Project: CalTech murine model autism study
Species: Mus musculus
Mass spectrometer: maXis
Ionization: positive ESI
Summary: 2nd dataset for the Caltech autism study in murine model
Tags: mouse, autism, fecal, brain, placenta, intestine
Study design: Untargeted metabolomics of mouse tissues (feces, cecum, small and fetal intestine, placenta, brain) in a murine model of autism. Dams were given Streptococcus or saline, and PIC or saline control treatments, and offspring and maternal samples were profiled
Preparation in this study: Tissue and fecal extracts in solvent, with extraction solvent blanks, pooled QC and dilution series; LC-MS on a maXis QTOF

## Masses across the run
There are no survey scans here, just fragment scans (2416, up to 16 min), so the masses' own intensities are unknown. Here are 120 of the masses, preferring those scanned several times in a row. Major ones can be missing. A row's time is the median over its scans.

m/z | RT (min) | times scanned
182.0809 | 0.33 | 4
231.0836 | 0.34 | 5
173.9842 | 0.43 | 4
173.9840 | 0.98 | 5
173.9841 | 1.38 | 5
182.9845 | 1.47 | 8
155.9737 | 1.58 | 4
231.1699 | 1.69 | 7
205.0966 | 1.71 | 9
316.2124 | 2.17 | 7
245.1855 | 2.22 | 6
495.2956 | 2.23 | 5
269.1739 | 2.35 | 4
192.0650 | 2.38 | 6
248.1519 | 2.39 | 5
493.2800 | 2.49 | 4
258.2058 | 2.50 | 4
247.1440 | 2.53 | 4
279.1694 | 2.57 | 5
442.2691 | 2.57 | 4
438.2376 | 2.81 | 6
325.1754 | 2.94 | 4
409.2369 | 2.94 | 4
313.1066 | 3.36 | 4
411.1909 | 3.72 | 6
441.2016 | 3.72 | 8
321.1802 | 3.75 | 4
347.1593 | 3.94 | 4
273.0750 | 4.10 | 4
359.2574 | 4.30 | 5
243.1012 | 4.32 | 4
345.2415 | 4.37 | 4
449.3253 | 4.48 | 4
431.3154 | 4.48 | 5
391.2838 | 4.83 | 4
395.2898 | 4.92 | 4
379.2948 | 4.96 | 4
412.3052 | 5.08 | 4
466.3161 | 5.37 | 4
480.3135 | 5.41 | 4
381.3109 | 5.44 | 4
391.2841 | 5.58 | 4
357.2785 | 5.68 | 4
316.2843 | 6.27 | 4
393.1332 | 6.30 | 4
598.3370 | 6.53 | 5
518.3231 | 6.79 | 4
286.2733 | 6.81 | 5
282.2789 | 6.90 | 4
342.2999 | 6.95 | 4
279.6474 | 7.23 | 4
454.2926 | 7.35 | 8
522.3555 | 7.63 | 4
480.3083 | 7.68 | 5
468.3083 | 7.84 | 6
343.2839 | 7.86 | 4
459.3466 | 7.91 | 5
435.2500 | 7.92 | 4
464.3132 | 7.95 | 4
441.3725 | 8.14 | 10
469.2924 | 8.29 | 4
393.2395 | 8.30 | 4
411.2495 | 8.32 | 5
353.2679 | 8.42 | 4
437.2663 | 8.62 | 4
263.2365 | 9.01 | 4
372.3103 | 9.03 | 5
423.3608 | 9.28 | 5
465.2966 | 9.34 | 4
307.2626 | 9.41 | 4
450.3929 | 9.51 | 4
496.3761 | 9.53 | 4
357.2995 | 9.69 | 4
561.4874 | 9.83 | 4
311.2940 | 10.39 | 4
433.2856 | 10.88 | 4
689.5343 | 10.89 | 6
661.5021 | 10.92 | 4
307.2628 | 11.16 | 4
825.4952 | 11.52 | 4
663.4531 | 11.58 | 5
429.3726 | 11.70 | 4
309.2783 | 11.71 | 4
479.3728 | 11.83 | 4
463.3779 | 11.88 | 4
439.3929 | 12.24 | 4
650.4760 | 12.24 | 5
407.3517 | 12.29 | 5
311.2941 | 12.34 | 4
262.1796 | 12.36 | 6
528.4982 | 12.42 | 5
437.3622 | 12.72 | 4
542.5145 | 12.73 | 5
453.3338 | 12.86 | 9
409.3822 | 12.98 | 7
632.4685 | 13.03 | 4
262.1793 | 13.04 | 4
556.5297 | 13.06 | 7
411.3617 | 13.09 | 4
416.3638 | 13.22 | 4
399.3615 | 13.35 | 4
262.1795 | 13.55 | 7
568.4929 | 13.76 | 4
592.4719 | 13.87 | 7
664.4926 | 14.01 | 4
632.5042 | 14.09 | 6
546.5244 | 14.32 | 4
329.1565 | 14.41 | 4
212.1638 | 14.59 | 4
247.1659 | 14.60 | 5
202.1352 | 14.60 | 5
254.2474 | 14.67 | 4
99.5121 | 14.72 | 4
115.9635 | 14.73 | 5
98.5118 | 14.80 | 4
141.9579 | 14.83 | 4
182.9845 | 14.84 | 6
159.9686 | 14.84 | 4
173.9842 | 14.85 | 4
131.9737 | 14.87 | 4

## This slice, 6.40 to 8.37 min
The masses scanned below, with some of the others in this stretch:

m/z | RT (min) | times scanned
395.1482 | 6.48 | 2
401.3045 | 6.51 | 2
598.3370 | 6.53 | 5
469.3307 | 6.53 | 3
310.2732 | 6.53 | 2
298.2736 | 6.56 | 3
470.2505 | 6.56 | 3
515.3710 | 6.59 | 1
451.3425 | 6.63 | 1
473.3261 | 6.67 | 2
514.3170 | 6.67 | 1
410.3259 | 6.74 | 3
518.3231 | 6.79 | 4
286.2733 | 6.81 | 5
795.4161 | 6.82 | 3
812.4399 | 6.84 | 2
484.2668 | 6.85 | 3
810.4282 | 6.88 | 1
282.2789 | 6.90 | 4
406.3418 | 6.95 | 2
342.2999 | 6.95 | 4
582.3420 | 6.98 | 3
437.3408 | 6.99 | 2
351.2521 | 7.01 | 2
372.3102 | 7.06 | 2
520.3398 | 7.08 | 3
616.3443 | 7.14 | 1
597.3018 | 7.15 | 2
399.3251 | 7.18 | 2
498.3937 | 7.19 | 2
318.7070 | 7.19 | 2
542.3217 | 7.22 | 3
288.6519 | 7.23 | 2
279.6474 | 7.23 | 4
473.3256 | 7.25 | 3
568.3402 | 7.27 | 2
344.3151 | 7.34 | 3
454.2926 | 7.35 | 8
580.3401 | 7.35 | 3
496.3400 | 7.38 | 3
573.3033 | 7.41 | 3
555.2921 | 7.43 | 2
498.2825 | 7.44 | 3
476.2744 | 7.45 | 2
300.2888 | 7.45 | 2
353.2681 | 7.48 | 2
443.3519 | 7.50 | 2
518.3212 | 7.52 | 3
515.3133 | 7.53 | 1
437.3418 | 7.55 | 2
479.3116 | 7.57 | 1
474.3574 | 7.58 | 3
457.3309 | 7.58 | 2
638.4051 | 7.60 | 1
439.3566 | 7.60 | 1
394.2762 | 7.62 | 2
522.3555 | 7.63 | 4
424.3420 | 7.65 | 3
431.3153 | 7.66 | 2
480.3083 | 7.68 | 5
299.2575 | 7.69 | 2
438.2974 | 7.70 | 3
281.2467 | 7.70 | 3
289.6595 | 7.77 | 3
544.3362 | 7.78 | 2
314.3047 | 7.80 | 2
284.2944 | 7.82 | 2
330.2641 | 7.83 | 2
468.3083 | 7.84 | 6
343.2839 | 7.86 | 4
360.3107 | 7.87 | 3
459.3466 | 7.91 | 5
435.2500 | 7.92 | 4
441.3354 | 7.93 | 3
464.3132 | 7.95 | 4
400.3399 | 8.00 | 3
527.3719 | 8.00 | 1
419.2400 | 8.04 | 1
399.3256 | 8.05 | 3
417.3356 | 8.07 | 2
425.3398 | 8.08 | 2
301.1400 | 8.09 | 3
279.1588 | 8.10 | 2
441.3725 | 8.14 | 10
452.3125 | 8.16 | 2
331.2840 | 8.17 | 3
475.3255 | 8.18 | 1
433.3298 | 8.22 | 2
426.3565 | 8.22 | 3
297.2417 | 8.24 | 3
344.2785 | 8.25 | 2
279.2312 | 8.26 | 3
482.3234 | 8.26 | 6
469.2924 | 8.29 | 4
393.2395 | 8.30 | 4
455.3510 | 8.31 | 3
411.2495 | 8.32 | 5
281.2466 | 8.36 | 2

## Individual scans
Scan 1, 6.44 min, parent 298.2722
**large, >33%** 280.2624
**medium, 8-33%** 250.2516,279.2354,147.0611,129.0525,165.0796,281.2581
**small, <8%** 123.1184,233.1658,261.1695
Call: Likely formula C18H35NO2 ([M+H]+, ion C18H36NO2+). This scan alone may not settle the call. Confidence 0.77.
Peak formulas, by exact mass:
m/z 250.2516 C17H32N+ (CH4O2 lost)
m/z 280.2624 C18H34NO+ (H2O lost)

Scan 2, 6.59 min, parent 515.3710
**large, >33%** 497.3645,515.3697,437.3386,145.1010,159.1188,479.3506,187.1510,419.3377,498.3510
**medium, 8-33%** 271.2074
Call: Tentative composition C32H51O5+.

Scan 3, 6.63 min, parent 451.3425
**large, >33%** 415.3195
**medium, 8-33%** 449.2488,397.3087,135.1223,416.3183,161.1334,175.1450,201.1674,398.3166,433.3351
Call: Tentative formulas, best first: C27H47O5+, score 0.39.

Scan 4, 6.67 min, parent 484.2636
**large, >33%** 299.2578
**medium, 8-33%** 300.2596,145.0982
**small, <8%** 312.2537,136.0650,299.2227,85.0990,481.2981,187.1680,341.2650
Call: The ion is C21H43NO9P+. This scan alone may not settle the call. Confidence 0.94.
Peak formulas, by exact mass:
m/z 187.1680 C11H23O2+
m/z 299.2578 C18H35O3+
m/z 312.2537 C18H34NO3+

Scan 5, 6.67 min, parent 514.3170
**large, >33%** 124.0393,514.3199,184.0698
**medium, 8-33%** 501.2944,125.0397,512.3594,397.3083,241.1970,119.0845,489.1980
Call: Low-mass fragments fit 124.0393 C6H6NO2+.

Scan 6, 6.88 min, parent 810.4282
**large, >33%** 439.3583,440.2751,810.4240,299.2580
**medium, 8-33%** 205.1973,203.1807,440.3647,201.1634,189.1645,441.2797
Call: Not annotated.

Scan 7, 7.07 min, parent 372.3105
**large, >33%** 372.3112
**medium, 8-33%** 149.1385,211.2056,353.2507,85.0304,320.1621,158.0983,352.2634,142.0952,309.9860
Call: The ion is C21H42NO4+. This scan alone may not settle the call. Some main peaks are unassigned, so the spectrum may be mixed.

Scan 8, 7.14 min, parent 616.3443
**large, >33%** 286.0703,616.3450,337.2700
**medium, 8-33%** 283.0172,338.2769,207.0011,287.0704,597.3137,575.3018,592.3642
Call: Tentative composition C27H55NO12P+. This scan alone may not settle the call.

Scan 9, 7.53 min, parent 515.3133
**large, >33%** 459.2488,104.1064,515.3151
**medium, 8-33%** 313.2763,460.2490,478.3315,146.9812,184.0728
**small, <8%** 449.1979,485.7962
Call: Low-mass fragments fit 104.1064 C5H14NO+. Often a marker: 104.1064 (choline); isomers are possible.

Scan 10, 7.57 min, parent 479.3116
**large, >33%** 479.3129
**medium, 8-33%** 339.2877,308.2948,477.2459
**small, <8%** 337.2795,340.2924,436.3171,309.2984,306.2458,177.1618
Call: The ion is C29H44NaO4+. Another ion of the same compound would help confirm this.

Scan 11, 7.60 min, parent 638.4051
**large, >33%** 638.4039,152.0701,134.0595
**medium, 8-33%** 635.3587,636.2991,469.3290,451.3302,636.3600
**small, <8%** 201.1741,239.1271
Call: Tentative composition C38H56NO7+. Confidence 0.58.
Peak formulas, by exact mass:
m/z 134.0595 C8H8NO+
m/z 152.0701 C8H10NO2+
m/z 239.1271 C13H19O4+
m/z 469.3290 C30H45O4+
m/z 638.4039 C38H56NO7+ precursor

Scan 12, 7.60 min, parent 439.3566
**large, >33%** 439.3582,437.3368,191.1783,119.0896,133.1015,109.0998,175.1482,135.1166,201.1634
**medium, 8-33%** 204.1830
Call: Tentative composition C30H47O2+. Some main peaks are unassigned, so the spectrum may be mixed.

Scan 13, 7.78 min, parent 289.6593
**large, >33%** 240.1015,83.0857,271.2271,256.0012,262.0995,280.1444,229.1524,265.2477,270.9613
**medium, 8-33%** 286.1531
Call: Low-mass fragments fit 83.0857 C6H11+.

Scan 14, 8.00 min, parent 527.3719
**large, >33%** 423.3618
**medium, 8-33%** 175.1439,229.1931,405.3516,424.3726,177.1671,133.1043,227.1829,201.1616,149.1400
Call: Tentative composition C33H51O5+. Confidence 0.86.
Peak formulas, by exact mass:
m/z 405.3516 C30H45+
m/z 423.3618 C30H47O+
Possible structures for C33H50O5 [M+H]+ (probability):
CC1(C)CCC2(COC(=O)CC(=O)O)CCC3(C)C(=CCC4C5(C)CCC(=O)C(C)(C)C5CCC43C)C2C1 (0.10)
something else (0.90)

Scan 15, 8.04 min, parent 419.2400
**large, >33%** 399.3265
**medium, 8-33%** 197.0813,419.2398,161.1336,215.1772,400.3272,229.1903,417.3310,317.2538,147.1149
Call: Tentative composition C22H36NaO6+. Some main peaks are unassigned, so the spectrum may be mixed.

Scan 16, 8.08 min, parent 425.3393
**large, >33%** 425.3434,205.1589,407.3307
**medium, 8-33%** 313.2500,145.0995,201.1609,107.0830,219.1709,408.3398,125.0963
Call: Low-mass fragments fit 125.0963 C8H13O+.

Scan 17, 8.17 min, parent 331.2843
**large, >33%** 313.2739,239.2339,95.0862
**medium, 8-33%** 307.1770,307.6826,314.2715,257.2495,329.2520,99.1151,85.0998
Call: The ion is C19H39O4+.

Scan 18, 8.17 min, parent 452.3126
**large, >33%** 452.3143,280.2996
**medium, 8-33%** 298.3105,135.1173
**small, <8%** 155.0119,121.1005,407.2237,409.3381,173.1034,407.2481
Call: Tentative composition C22H47NO6P+. This scan alone may not settle the call. Confidence 0.80.
Peak formulas, by exact mass:
m/z 121.1005 C9H13+
m/z 135.1173 C10H15+
m/z 280.2996 C19H38N+
m/z 298.3105 C19H40NO+
m/z 452.3143 C22H47NO6P+ precursor

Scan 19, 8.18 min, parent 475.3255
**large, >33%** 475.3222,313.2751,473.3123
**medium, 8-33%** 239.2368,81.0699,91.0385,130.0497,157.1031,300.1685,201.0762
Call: Low-mass fragments fit 130.0497 C5H8NO3+, 91.0385 C3H7O3+, 81.0699 C6H9+.

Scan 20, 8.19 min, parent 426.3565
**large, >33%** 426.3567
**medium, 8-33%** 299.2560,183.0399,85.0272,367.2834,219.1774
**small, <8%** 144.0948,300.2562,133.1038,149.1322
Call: Tentative composition C25H48NO4+.

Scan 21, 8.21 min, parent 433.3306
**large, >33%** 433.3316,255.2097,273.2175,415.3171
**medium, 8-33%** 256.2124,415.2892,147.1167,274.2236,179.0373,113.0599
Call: The ion is C27H45O4+.

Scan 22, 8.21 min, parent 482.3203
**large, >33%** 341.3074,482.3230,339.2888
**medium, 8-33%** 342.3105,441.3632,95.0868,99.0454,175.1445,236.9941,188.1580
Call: No confident match or formula.

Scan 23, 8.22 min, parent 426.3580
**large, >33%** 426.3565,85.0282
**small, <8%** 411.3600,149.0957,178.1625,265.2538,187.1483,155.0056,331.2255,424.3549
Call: Tentative composition C25H48NO4+. Confidence 0.56.
Peak formulas, by exact mass:
m/z 85.0282 C4H5O2+
m/z 149.0957 C10H13O+
m/z 187.1483 C14H19+
m/z 426.3565 C25H48NO4+ precursor

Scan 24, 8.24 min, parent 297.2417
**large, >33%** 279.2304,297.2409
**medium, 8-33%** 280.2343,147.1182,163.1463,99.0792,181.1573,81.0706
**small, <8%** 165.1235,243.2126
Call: The ion is C18H33O3+. This scan alone may not settle the call. Confidence 0.98.
Peak formulas, by exact mass:
m/z 81.0706 C6H9+
m/z 181.1573 C12H21O+
m/z 279.2304 C18H31O2+ (H2O lost)
m/z 297.2409 C18H33O3+ precursor

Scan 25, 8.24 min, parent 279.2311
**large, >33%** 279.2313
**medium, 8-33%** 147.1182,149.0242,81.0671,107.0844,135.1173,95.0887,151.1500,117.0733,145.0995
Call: The ion is C18H31O2+.

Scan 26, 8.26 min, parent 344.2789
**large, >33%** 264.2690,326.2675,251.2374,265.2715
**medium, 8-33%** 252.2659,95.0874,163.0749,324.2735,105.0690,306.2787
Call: The ion is C19H38NO4+.

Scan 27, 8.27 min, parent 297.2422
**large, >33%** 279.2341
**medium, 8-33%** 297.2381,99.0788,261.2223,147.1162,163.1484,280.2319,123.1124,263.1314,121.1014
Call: The ion is C18H33O3+.

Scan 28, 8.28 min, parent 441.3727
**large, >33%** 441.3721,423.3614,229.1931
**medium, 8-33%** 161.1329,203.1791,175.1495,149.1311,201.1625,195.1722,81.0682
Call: The ion is C30H49O2+.

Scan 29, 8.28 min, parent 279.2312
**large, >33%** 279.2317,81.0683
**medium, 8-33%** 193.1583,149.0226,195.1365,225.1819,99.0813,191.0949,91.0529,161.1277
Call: The ion is C18H31O2+.

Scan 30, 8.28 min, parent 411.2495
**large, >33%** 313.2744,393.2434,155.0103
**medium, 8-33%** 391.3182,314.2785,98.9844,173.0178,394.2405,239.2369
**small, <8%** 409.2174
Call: Tentative composition C19H40O7P+. This scan alone may not settle the call.

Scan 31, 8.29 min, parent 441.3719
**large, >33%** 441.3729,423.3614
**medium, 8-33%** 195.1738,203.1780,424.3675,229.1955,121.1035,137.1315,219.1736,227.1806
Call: The ion is C30H49O2+. This scan alone may not settle the call. Confidence 0.98.
Peak formulas, by exact mass:
m/z 137.1315 C10H17+
m/z 195.1738 C13H23O+
m/z 203.1780 C15H23+
m/z 219.1736 C15H23O+
m/z 229.1955 C17H25+
m/z 423.3614 C30H47O+ (H2O lost)
m/z 441.3729 C30H49O2+ precursor

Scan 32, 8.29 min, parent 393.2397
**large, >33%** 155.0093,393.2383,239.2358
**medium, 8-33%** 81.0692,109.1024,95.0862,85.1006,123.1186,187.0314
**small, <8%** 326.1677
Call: Tentative composition C19H38O6P+. This scan alone may not settle the call. Confidence 0.84.
Peak formulas, by exact mass:
m/z 81.0692 C6H9+
m/z 85.1006 C6H13+
m/z 95.0862 C7H11+
m/z 155.0093 C3H8O5P+
m/z 239.2358 C16H31O+
m/z 393.2383 C19H38O6P+ precursor

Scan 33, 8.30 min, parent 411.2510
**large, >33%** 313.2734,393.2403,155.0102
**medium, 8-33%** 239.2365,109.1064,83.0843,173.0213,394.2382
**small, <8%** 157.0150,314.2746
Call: Probably LPA 16:0, C19H39O7P, as [M+H]+. Confidence 0.76.
Peak formulas, by exact mass:
m/z 155.0102 C3H8O5P+
m/z 173.0213 C3H10O6P+
m/z 239.2365 C16H31O+
m/z 313.2734 C19H37O3+ (H3PO4 lost)
m/z 393.2403 C19H38O6P+ (H2O lost)

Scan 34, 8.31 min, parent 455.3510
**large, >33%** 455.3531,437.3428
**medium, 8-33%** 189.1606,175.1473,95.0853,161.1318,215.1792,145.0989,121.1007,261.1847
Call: The ion is C30H47O3+.

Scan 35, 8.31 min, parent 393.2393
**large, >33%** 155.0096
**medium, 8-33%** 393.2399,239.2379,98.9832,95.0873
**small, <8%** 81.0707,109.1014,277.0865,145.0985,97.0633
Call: Comes out with scan 33, and the two masses fit one molecule, C19H39O7P, as [M+H]+ there and [M+H-H2O]+ here. The ion is then C19H38O6P+.
Peak formulas, by exact mass:
m/z 98.9832 H4O4P+
m/z 109.1014 C8H13+
m/z 155.0096 C3H8O5P+
m/z 393.2399 C19H38O6P+ precursor

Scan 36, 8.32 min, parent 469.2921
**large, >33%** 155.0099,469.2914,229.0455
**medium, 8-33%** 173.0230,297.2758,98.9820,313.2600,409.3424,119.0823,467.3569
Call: The ion is C22H46O8P+. This scan alone may not settle the call.

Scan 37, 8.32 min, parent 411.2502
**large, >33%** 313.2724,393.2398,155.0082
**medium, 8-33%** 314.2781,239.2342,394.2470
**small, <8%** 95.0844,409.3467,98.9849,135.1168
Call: Probably LPA 16:0, C19H39O7P, as [M+H]+. This scan alone may not settle the call. Confidence 0.83.
Peak formulas, by exact mass:
m/z 95.0844 C7H11+
m/z 98.9849 H4O4P+
m/z 135.1168 C10H15+
m/z 313.2724 C19H37O3+ (H3PO4 lost)
m/z 393.2398 C19H38O6P+ (H2O lost)

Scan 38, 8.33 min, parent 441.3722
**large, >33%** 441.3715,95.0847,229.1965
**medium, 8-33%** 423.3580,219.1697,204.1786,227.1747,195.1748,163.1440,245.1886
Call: The ion is C30H49O2+.

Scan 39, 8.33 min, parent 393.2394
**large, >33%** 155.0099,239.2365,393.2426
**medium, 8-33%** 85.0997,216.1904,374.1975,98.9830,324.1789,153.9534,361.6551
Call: Appears at about the same time as scan 33, and together they fit one molecule, C19H39O7P, as [M+H]+ there and [M+H-H2O]+ here. So this ion is probably C19H38O6P+.
Peak formulas, by exact mass:
m/z 98.9830 H4O4P+
m/z 155.0099 C3H8O5P+
m/z 239.2365 C16H31O+
m/z 393.2426 C19H38O6P+ precursor

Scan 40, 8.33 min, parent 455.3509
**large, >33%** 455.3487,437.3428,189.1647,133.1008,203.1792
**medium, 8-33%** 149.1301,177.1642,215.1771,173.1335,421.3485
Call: Likely formula C30H46O3 ([M+H]+, ion C30H47O3+).

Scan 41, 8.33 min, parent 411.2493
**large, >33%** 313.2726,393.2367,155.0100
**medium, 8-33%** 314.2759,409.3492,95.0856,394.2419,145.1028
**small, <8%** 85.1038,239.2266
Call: A weak lead: LPA 16:0, C19H39O7P, [M+H]+. Confidence 0.57.
Peak formulas, by exact mass:
m/z 95.0856 C7H11+
m/z 155.0100 C3H8O5P+
m/z 313.2726 C19H37O3+ (H3PO4 lost)

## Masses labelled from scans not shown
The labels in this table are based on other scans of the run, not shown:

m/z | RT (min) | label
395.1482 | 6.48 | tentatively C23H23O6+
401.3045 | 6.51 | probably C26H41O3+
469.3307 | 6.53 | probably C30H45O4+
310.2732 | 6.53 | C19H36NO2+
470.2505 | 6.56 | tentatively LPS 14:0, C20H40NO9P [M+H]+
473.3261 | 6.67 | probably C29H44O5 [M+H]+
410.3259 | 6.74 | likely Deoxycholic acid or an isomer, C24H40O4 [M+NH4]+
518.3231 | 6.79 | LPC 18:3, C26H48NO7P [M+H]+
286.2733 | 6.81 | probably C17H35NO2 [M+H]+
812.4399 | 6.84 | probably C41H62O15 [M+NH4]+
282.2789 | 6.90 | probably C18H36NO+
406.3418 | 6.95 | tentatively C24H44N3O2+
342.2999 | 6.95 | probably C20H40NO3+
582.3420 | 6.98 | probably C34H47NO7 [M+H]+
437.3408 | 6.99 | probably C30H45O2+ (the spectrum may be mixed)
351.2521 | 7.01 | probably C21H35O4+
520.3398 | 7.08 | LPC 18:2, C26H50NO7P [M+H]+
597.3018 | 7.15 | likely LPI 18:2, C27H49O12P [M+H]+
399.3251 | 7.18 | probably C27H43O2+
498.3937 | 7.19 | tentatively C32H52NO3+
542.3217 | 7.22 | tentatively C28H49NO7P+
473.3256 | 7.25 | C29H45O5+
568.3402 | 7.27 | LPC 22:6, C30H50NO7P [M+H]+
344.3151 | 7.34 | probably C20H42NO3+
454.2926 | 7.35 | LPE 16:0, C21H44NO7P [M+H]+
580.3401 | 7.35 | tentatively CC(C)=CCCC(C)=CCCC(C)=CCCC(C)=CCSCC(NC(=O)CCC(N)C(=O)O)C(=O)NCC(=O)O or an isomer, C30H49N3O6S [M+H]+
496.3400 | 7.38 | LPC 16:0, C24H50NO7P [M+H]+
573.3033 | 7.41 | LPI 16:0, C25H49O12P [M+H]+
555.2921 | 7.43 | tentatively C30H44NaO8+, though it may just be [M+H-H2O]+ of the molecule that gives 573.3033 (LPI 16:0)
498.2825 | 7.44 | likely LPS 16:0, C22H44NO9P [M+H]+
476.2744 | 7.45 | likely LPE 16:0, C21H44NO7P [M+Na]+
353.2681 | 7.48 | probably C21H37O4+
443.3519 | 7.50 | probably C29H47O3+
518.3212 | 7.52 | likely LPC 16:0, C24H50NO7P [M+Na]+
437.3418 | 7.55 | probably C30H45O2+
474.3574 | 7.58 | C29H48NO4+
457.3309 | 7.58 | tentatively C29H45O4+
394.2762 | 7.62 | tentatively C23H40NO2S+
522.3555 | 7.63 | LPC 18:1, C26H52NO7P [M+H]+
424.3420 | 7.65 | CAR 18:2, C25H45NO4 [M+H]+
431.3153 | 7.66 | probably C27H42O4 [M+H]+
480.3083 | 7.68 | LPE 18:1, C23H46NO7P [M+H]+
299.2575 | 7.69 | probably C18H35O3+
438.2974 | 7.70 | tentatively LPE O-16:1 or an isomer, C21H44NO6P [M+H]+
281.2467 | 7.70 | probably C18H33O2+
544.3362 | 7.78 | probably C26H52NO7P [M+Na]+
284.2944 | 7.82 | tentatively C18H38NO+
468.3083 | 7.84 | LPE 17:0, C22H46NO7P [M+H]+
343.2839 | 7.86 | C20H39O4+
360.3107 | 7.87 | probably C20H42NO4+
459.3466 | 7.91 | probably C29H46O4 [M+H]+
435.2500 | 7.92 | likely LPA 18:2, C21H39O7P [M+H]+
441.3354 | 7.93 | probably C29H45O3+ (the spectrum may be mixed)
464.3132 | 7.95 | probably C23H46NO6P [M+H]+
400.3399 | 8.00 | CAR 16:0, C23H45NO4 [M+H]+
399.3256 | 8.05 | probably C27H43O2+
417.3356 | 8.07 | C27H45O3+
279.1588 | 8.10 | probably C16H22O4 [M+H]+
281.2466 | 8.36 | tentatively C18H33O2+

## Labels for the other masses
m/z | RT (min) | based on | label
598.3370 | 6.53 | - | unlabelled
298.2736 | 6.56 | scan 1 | probably C18H35NO2 [M+H]+
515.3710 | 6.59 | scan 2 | tentatively C32H51O5+
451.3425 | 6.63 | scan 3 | unlabelled
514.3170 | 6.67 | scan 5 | unlabelled
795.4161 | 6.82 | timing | probably [M+H]+ of the molecule that gives 812.4399 (C41H62O15)
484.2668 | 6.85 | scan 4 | probably C21H43NO9P+
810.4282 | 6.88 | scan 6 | unlabelled
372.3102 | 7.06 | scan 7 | probably C21H42NO4+ (the spectrum may be mixed)
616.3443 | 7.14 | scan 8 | tentatively C27H55NO12P+
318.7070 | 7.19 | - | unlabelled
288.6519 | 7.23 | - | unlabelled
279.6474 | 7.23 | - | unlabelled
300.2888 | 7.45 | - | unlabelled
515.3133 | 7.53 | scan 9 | unlabelled
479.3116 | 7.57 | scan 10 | probably C29H44NaO4+
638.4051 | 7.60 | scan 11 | tentatively C38H56NO7+
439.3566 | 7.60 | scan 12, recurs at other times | tentatively C30H47O2+ (the spectrum may be mixed) (perhaps background, or a peak's tail)
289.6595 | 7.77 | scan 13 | unlabelled
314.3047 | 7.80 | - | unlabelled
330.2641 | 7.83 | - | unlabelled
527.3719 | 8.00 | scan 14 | tentatively C33H51O5+
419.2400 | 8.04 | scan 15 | tentatively C22H36NaO6+ (the spectrum may be mixed)
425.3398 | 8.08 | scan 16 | unlabelled
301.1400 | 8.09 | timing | probably [M+Na]+ of the molecule that gives 279.1588 (C16H22O4)
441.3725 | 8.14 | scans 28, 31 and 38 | probably C30H49O2+
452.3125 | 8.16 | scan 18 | tentatively C22H47NO6P+
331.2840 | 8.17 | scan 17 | probably C19H39O4+
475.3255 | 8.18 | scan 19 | unlabelled
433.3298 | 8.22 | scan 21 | probably C27H45O4+
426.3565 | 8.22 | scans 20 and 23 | tentatively C25H48NO4+
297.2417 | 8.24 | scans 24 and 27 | probably C18H33O3+
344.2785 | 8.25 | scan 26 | probably C19H38NO4+
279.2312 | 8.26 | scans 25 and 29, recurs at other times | probably C18H31O2+ (perhaps background, or a peak's tail)
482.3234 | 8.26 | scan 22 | unlabelled
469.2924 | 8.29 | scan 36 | probably C22H46O8P+
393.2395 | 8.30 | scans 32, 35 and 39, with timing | probably [M+H-H2O]+ of the molecule that gives 411.2495 (likely LPA 16:0)
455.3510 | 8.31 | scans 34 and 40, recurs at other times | probably C30H46O3 [M+H]+ (perhaps background, or a peak's tail)
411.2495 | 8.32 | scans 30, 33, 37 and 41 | likely LPA 16:0, C19H39O7P [M+H]+

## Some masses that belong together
- At 6.84 min, 2 masses probably come from one molecule, C41H62O15: 812.4399 [M+NH4]+ and 795.4161 [M+H]+.
- At 8.10 min, 2 masses probably come from one molecule, C16H22O4: 279.1588 [M+H]+ and 301.1400 [M+Na]+.
- At 8.32 min, 2 masses probably come from one molecule, likely LPA 16:0 (C19H39O7P): 411.2495 [M+H]+ and 393.2395 [M+H-H2O]+.